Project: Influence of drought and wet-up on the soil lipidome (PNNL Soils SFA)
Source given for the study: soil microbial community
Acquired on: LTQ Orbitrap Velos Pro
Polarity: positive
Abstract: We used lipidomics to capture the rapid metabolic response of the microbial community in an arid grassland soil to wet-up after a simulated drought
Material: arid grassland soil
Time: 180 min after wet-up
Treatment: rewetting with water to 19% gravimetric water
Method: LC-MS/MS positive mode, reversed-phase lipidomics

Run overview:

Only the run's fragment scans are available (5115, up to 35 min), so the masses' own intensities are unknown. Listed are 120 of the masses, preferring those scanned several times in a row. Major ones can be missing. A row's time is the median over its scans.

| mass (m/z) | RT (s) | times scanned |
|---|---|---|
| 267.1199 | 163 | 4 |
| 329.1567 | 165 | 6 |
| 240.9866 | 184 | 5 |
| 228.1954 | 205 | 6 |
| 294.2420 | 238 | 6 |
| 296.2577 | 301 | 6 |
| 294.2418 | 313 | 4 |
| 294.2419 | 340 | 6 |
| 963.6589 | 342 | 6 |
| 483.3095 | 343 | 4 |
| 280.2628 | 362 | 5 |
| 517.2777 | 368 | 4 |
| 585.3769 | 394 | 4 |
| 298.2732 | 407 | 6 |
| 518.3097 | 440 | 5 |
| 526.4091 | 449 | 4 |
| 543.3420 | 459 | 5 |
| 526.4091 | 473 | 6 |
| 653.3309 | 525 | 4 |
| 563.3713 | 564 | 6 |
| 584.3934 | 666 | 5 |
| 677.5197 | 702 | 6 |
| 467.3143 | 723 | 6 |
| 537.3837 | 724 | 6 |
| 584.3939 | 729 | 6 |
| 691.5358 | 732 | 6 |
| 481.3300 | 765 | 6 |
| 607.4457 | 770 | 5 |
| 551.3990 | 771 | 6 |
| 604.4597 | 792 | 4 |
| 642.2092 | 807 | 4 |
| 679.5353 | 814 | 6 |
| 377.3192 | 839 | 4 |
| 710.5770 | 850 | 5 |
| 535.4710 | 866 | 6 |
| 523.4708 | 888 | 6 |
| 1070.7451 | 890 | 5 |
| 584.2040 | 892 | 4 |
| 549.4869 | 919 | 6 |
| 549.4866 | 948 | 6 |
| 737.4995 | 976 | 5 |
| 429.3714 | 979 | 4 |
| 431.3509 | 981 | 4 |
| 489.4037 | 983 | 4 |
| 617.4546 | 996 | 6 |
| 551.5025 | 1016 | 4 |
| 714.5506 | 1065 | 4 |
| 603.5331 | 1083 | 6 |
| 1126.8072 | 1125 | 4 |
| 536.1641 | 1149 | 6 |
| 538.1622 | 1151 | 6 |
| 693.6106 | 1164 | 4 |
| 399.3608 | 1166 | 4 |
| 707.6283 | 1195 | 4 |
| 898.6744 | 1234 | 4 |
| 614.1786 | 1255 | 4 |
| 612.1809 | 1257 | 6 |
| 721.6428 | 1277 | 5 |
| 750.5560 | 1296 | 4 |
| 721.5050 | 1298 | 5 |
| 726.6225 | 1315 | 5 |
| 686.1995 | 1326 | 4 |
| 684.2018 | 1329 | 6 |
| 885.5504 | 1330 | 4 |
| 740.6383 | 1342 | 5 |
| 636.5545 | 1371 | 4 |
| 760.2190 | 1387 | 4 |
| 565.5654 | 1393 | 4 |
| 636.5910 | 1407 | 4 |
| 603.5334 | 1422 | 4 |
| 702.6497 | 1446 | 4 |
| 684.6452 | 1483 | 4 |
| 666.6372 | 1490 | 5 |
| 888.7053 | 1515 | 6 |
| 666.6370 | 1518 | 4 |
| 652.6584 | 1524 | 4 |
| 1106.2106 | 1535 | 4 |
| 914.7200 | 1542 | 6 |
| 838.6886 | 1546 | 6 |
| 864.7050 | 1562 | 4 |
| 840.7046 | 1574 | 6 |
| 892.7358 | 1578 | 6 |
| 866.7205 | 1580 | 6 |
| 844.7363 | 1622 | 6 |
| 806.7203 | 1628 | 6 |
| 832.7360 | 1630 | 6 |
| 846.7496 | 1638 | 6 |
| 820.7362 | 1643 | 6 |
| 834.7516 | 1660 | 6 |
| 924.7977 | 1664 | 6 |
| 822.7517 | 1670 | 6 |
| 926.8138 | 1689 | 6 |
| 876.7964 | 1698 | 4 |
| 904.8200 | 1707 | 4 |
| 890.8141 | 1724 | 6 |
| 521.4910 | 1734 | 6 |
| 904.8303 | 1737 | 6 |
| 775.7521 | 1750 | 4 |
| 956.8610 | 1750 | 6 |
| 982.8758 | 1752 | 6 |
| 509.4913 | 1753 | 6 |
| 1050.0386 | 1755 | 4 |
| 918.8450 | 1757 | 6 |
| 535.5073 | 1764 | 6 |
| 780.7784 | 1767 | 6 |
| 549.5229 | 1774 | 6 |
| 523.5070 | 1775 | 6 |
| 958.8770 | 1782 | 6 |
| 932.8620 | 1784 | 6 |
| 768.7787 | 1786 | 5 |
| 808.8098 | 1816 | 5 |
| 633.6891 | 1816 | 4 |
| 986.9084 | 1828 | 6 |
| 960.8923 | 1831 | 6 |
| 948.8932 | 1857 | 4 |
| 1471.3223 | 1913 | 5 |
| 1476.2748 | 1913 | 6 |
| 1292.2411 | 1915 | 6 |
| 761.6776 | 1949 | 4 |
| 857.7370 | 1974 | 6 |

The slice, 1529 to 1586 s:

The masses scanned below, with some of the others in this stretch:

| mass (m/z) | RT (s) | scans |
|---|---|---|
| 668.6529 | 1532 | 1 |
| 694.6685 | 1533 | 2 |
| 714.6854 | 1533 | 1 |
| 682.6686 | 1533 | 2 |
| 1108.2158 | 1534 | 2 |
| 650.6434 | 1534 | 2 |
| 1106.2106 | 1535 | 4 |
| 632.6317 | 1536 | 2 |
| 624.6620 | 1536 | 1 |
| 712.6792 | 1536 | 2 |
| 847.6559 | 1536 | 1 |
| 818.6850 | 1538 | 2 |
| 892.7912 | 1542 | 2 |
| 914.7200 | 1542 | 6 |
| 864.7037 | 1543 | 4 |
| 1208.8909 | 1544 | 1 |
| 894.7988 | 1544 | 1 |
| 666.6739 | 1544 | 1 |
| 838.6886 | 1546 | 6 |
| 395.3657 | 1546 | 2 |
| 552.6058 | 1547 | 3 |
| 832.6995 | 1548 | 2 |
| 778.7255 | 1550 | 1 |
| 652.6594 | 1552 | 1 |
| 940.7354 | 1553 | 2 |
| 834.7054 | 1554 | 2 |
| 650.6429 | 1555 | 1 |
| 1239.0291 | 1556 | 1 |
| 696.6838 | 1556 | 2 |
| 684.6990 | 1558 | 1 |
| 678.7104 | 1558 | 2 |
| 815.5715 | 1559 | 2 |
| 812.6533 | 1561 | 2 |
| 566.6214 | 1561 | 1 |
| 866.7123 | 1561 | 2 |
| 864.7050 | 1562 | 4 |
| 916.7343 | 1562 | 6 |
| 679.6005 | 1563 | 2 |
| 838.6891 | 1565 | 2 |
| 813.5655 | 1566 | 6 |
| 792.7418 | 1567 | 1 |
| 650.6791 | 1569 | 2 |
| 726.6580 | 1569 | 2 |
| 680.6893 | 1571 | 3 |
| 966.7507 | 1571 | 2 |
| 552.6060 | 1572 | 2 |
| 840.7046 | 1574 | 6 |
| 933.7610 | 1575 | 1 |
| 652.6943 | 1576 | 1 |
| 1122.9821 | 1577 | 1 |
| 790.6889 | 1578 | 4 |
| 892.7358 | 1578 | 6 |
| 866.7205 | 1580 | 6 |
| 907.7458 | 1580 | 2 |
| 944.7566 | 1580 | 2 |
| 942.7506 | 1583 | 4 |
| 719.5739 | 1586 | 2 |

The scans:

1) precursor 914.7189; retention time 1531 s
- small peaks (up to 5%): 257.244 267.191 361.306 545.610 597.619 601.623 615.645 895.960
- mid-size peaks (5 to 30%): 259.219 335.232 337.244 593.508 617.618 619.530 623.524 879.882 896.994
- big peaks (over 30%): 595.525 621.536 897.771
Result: Best ion formula, uncertain: C59H96NO6+.

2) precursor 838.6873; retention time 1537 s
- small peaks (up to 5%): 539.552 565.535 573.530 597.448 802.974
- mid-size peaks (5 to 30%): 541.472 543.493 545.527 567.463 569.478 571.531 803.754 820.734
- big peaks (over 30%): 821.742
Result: Best ion formula, uncertain: C53H92NO6+. This scan alone may not settle the call. Much of the strong signal is not assigned to this ion.

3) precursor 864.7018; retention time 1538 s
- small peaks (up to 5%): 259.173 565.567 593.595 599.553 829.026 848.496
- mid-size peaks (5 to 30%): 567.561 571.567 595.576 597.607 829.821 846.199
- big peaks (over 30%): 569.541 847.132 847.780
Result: Ion formula C55H94NO6+; adduct and structure open. This scan alone may not settle the call. Much of the strong signal is not assigned to this ion.

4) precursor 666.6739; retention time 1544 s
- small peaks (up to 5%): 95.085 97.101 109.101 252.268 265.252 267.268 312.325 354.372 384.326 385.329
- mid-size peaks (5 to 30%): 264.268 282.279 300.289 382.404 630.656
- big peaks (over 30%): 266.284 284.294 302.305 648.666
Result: Likely formula C43H87NO3 ([M+H]+, ion C43H88NO3+). Confidence 0.99.
Fragment ions: 95.085 = C7H11+; 264.268 = C18H34N+; 266.284 = C18H36N+; 267.268 = C18H35O+; 282.279 = C18H36NO+; 284.294 = C18H38NO+; 300.289 = C18H38NO2+; 302.305 = C18H40NO2+; 382.404 = C25H52NO+

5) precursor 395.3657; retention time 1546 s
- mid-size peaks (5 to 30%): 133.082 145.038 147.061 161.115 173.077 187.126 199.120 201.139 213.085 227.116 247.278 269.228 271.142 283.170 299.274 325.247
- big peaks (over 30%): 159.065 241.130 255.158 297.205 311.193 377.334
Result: Best ion formula, uncertain: C29H47+. This scan alone may not settle the call. Much of the strong signal is not assigned to this ion.

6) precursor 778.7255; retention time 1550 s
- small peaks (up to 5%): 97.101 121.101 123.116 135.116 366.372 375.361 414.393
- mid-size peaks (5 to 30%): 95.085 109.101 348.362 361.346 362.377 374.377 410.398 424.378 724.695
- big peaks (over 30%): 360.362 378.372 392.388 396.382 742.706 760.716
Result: Tentatively the lipid Cer 49:2;O4 (C49H95NO5, [M+H]+). Confidence 0.65.
Fragment ions: 95.085 = C7H11+; 97.101 = C7H13+; 109.101 = C8H13+; 123.116 = C9H15+; 348.362 = C24H46N+; 360.362 = C25H46N+; 361.346 = C25H45O+; 362.377 = C25H48N+; 374.377 = C26H48N+; 375.361 = C26H47O+; 378.372 = C25H48NO+; 392.388 = C26H50NO+; 396.382 = C25H50NO2+; 410.398 = C26H52NO2+; 414.393 = C25H52NO3+; 424.378 = C26H50NO3+; 724.695 = C49H90NO2+; 742.706 = C49H92NO3+; 760.716 = C49H94NO4+

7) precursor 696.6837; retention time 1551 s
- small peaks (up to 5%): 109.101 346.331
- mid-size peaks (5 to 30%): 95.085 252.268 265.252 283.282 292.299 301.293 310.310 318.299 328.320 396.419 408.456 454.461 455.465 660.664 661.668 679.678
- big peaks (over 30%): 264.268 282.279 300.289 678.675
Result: Tentatively the lipid Cer 44:0;O3 (C44H89NO4, [M+H]+). Confidence 0.64.
Fragment ions: 95.085 = C7H11+; 109.101 = C8H13+; 252.268 = C17H34N+; 264.268 = C18H34N+; 265.252 = C18H33O+; 282.279 = C18H36NO+; 292.299 = C20H38N+; 300.289 = C18H38NO2+; 310.310 = C20H40NO+; 318.299 = C18H40NO3+; 328.320 = C20H42NO2+; 396.419 = C26H54NO+; 408.456 = C28H58N+; 454.461 = C29H60NO2+; 660.664 = C44H86NO2+; 678.675 = C44H88NO3+

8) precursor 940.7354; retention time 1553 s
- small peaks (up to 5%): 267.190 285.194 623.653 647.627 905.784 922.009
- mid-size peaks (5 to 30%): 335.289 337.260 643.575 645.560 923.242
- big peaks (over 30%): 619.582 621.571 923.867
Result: Best ion formula, uncertain: C61H98NO6+.

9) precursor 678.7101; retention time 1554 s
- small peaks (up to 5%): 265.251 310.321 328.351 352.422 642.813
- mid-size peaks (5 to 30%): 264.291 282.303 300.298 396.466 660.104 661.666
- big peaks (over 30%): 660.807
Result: Reads as inorganic or metal-containing ion. Confidence 0.80.

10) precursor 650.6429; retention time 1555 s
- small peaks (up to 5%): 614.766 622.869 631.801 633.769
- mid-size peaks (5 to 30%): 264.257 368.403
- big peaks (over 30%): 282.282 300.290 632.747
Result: Ion formula C42H84NO3+; adduct and structure open. Confidence 0.90.
Fragment ions: 300.290 = C18H38NO2+

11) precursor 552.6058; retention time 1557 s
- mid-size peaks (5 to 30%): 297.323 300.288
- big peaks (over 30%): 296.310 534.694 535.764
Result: Best ion formula, uncertain: C37H78NO+. This scan alone may not settle the call.

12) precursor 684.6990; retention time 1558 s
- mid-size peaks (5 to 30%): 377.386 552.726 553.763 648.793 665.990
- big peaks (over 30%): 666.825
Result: Reads as inorganic or metal-containing ion. Confidence 0.65.

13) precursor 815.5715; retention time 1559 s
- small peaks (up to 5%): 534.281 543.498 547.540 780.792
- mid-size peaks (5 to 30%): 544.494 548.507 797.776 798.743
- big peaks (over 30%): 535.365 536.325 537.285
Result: Best ion formula, uncertain: C53H73N4O3+. The selected precursor is its M+2 isotope peak. Confidence 0.60.

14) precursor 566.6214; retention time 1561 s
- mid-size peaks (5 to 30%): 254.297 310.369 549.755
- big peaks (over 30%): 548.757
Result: Reads as inorganic or metal-containing ion. This scan alone may not settle the call. Confidence 0.78.

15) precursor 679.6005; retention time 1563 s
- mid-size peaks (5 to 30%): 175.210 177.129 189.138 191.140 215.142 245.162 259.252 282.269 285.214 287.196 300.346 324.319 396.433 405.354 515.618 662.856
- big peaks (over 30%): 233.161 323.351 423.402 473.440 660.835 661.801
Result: Best ion formula, uncertain: C46H79O3+. This scan alone may not settle the call.

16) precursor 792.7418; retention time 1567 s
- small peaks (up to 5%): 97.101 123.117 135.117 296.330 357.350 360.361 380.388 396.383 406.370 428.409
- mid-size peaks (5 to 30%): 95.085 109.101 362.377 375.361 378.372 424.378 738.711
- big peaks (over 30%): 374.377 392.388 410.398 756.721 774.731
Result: Tentatively the lipid Cer 50:2;O4 (C50H97NO5, [M+H]+). Confidence 0.69.
Fragment ions: 95.085 = C7H11+; 109.101 = C8H13+; 296.330 = C20H42N+; 362.377 = C25H48N+; 374.377 = C26H48N+; 375.361 = C26H47O+; 378.372 = C25H48NO+; 392.388 = C26H50NO+; 396.383 = C25H50NO2+; 410.398 = C26H52NO2+; 424.378 = C26H50NO3+; 428.409 = C26H54NO3+; 738.711 = C50H92NO2+; 756.721 = C50H94NO3+; 774.731 = C50H96NO4+

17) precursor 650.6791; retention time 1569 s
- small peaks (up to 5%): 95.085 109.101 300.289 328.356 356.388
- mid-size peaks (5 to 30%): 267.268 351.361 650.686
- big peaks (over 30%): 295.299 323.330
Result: Best ion formula, uncertain: C43H88NO2+. Confidence 0.68.
Fragment ions: 267.268 = C18H35O+; 295.299 = C20H39O+; 323.330 = C22H43O+; 351.361 = C24H47O+; 650.686 = C43H88NO2+ (precursor)

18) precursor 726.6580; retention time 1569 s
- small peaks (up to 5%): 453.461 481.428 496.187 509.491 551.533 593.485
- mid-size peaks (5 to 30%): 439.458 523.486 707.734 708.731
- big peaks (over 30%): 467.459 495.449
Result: Ion formula C44H88NO6+; adduct and structure open. This scan alone may not settle the call.

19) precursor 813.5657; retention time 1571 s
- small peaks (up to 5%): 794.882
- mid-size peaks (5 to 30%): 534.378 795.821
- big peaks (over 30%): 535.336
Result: Likely formula C53H72N4O3 ([M+H]+, ion C53H73N4O3+). This scan alone may not settle the call. Confidence 0.77.
Fragment ions: 534.378 = C34H50N2O3+•; 535.336 = C41H43+
Structure candidates for C53H72N4O3 [M+H]+, most likely first: C=CC1=C(C)C2=NC1=CC1=NC(=CC3=C(C)C4=C(O)CC(=C5NC(=C2)C(C)C5CCC(=O)OCC=C(C)CCCC(C)CCCC(C)CCCC(C)C)C4=N3)C(CC)=C1C 0.33; other 0.67

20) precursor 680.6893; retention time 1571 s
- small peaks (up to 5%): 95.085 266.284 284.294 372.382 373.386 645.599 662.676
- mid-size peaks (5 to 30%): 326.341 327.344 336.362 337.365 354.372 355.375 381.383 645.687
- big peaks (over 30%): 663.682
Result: Ion formula C44H90NO3+; adduct and structure open.

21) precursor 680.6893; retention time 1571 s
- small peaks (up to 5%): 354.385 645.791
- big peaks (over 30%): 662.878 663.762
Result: Reads as inorganic or metal-containing ion. Confidence 0.65.

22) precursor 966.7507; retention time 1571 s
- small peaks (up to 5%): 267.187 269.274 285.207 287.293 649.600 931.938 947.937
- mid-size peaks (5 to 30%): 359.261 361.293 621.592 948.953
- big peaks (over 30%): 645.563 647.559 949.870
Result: Best ion formula, uncertain: C63H100NO6+.

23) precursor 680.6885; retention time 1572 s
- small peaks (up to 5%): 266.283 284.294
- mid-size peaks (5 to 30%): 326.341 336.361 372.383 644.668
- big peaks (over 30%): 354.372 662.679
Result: Likely the lipid Cer 44:0;O2 (C44H89NO3, [M+H]+). Confidence 0.87.
Fragment ions: 326.341 = C21H44NO+; 336.361 = C23H46N+; 354.372 = C23H48NO+; 372.383 = C23H50NO2+; 644.668 = C44H86NO+; 662.679 = C44H88NO2+

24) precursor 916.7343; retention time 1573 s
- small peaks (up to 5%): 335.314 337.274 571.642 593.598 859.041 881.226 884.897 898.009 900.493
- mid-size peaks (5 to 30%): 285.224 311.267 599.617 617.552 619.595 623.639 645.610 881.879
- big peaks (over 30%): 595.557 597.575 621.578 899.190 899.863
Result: Best ion formula, uncertain: C59H98NO6+. This scan alone may not settle the call.

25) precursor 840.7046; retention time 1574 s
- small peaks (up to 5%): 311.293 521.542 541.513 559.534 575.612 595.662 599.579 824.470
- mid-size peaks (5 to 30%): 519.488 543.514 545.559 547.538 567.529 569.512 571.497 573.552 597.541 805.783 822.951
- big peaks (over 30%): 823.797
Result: Best ion formula, uncertain: C53H94NO6+.

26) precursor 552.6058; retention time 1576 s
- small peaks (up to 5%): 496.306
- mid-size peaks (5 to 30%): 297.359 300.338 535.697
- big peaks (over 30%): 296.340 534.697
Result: Reads as inorganic or metal-containing ion. Confidence 0.80.

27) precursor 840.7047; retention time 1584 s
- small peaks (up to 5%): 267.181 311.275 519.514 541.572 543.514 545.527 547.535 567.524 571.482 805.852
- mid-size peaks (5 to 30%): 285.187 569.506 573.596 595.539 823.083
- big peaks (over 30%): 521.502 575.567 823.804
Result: Best ion formula, uncertain: C53H94NO6+.

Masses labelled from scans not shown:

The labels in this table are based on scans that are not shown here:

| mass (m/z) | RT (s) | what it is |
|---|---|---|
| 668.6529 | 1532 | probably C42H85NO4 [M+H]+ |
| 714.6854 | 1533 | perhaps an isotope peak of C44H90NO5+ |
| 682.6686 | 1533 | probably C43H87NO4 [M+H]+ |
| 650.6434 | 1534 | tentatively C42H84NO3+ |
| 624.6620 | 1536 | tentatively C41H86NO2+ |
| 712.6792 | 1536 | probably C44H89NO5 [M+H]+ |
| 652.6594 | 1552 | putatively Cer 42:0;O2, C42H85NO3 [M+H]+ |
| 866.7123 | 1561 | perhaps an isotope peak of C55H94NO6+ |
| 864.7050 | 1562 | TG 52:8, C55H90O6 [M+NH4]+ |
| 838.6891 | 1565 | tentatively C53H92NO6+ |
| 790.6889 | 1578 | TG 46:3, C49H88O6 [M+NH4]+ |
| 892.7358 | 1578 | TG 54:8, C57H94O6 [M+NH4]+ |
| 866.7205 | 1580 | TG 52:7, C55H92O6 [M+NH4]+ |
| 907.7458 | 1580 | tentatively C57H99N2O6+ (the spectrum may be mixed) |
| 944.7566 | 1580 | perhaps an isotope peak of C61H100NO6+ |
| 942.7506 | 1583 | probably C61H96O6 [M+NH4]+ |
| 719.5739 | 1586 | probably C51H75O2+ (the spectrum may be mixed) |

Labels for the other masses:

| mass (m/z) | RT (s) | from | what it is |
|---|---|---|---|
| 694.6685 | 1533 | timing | probably [M+H-H2O]+ of the molecule that gives 712.6792 (C44H89NO5) |
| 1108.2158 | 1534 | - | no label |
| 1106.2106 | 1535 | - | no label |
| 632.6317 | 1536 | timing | probably [M+H-2H2O]+ of the molecule that gives 668.6529 (C42H85NO4) |
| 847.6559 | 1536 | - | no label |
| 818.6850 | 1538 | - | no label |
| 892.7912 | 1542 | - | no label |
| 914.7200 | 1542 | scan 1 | tentatively C59H96NO6+ |
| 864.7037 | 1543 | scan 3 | probably C55H94NO6+ (the spectrum may be mixed) |
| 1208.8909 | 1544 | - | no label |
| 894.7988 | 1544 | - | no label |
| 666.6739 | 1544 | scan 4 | probably C43H87NO3 [M+H]+ |
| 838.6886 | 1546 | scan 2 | tentatively C53H92NO6+ (the spectrum may be mixed) |
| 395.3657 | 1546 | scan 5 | tentatively C29H47+ (the spectrum may be mixed) |
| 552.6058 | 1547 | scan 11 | tentatively C37H78NO+ |
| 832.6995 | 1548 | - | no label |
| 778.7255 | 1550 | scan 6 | tentatively Cer 49:2;O4, C49H95NO5 [M+H]+ |
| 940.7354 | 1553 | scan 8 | tentatively C61H98NO6+ |
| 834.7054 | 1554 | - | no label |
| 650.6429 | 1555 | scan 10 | C42H84NO3+ |
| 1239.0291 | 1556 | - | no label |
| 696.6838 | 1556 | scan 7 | tentatively Cer 44:0;O3, C44H89NO4 [M+H]+ |
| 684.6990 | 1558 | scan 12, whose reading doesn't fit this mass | no label |
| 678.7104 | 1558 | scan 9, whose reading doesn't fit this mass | no label |
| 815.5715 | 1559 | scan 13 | perhaps an isotope peak of C53H73N4O3+ |
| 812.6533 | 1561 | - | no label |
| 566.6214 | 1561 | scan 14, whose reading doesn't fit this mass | no label |
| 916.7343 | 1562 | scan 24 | tentatively C59H98NO6+ |
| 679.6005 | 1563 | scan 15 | tentatively C46H79O3+ |
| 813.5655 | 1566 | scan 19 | probably C53H72N4O3 [M+H]+ |
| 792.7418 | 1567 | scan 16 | tentatively Cer 50:2;O4, C50H97NO5 [M+H]+ |
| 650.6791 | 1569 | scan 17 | tentatively C43H88NO2+ |
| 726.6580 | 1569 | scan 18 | probably C44H88NO6+ |
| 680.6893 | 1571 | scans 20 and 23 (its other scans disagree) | likely Cer 44:0;O2, C44H89NO3 [M+H]+ |
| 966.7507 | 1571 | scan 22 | tentatively C63H100NO6+ |
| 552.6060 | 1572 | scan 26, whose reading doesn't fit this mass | no label |
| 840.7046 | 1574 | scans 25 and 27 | tentatively C53H94NO6+ |
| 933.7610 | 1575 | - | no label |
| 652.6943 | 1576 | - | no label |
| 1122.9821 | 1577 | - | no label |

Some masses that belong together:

- At 1532 s, 2 masses probably come from one molecule, C42H85NO4: 668.6529 [M+H]+ and 632.6317 [M+H-2H2O]+.
- At 1536 s, 2 masses probably come from one molecule, C44H89NO5: 712.6792 [M+H]+ and 694.6685 [M+H-H2O]+.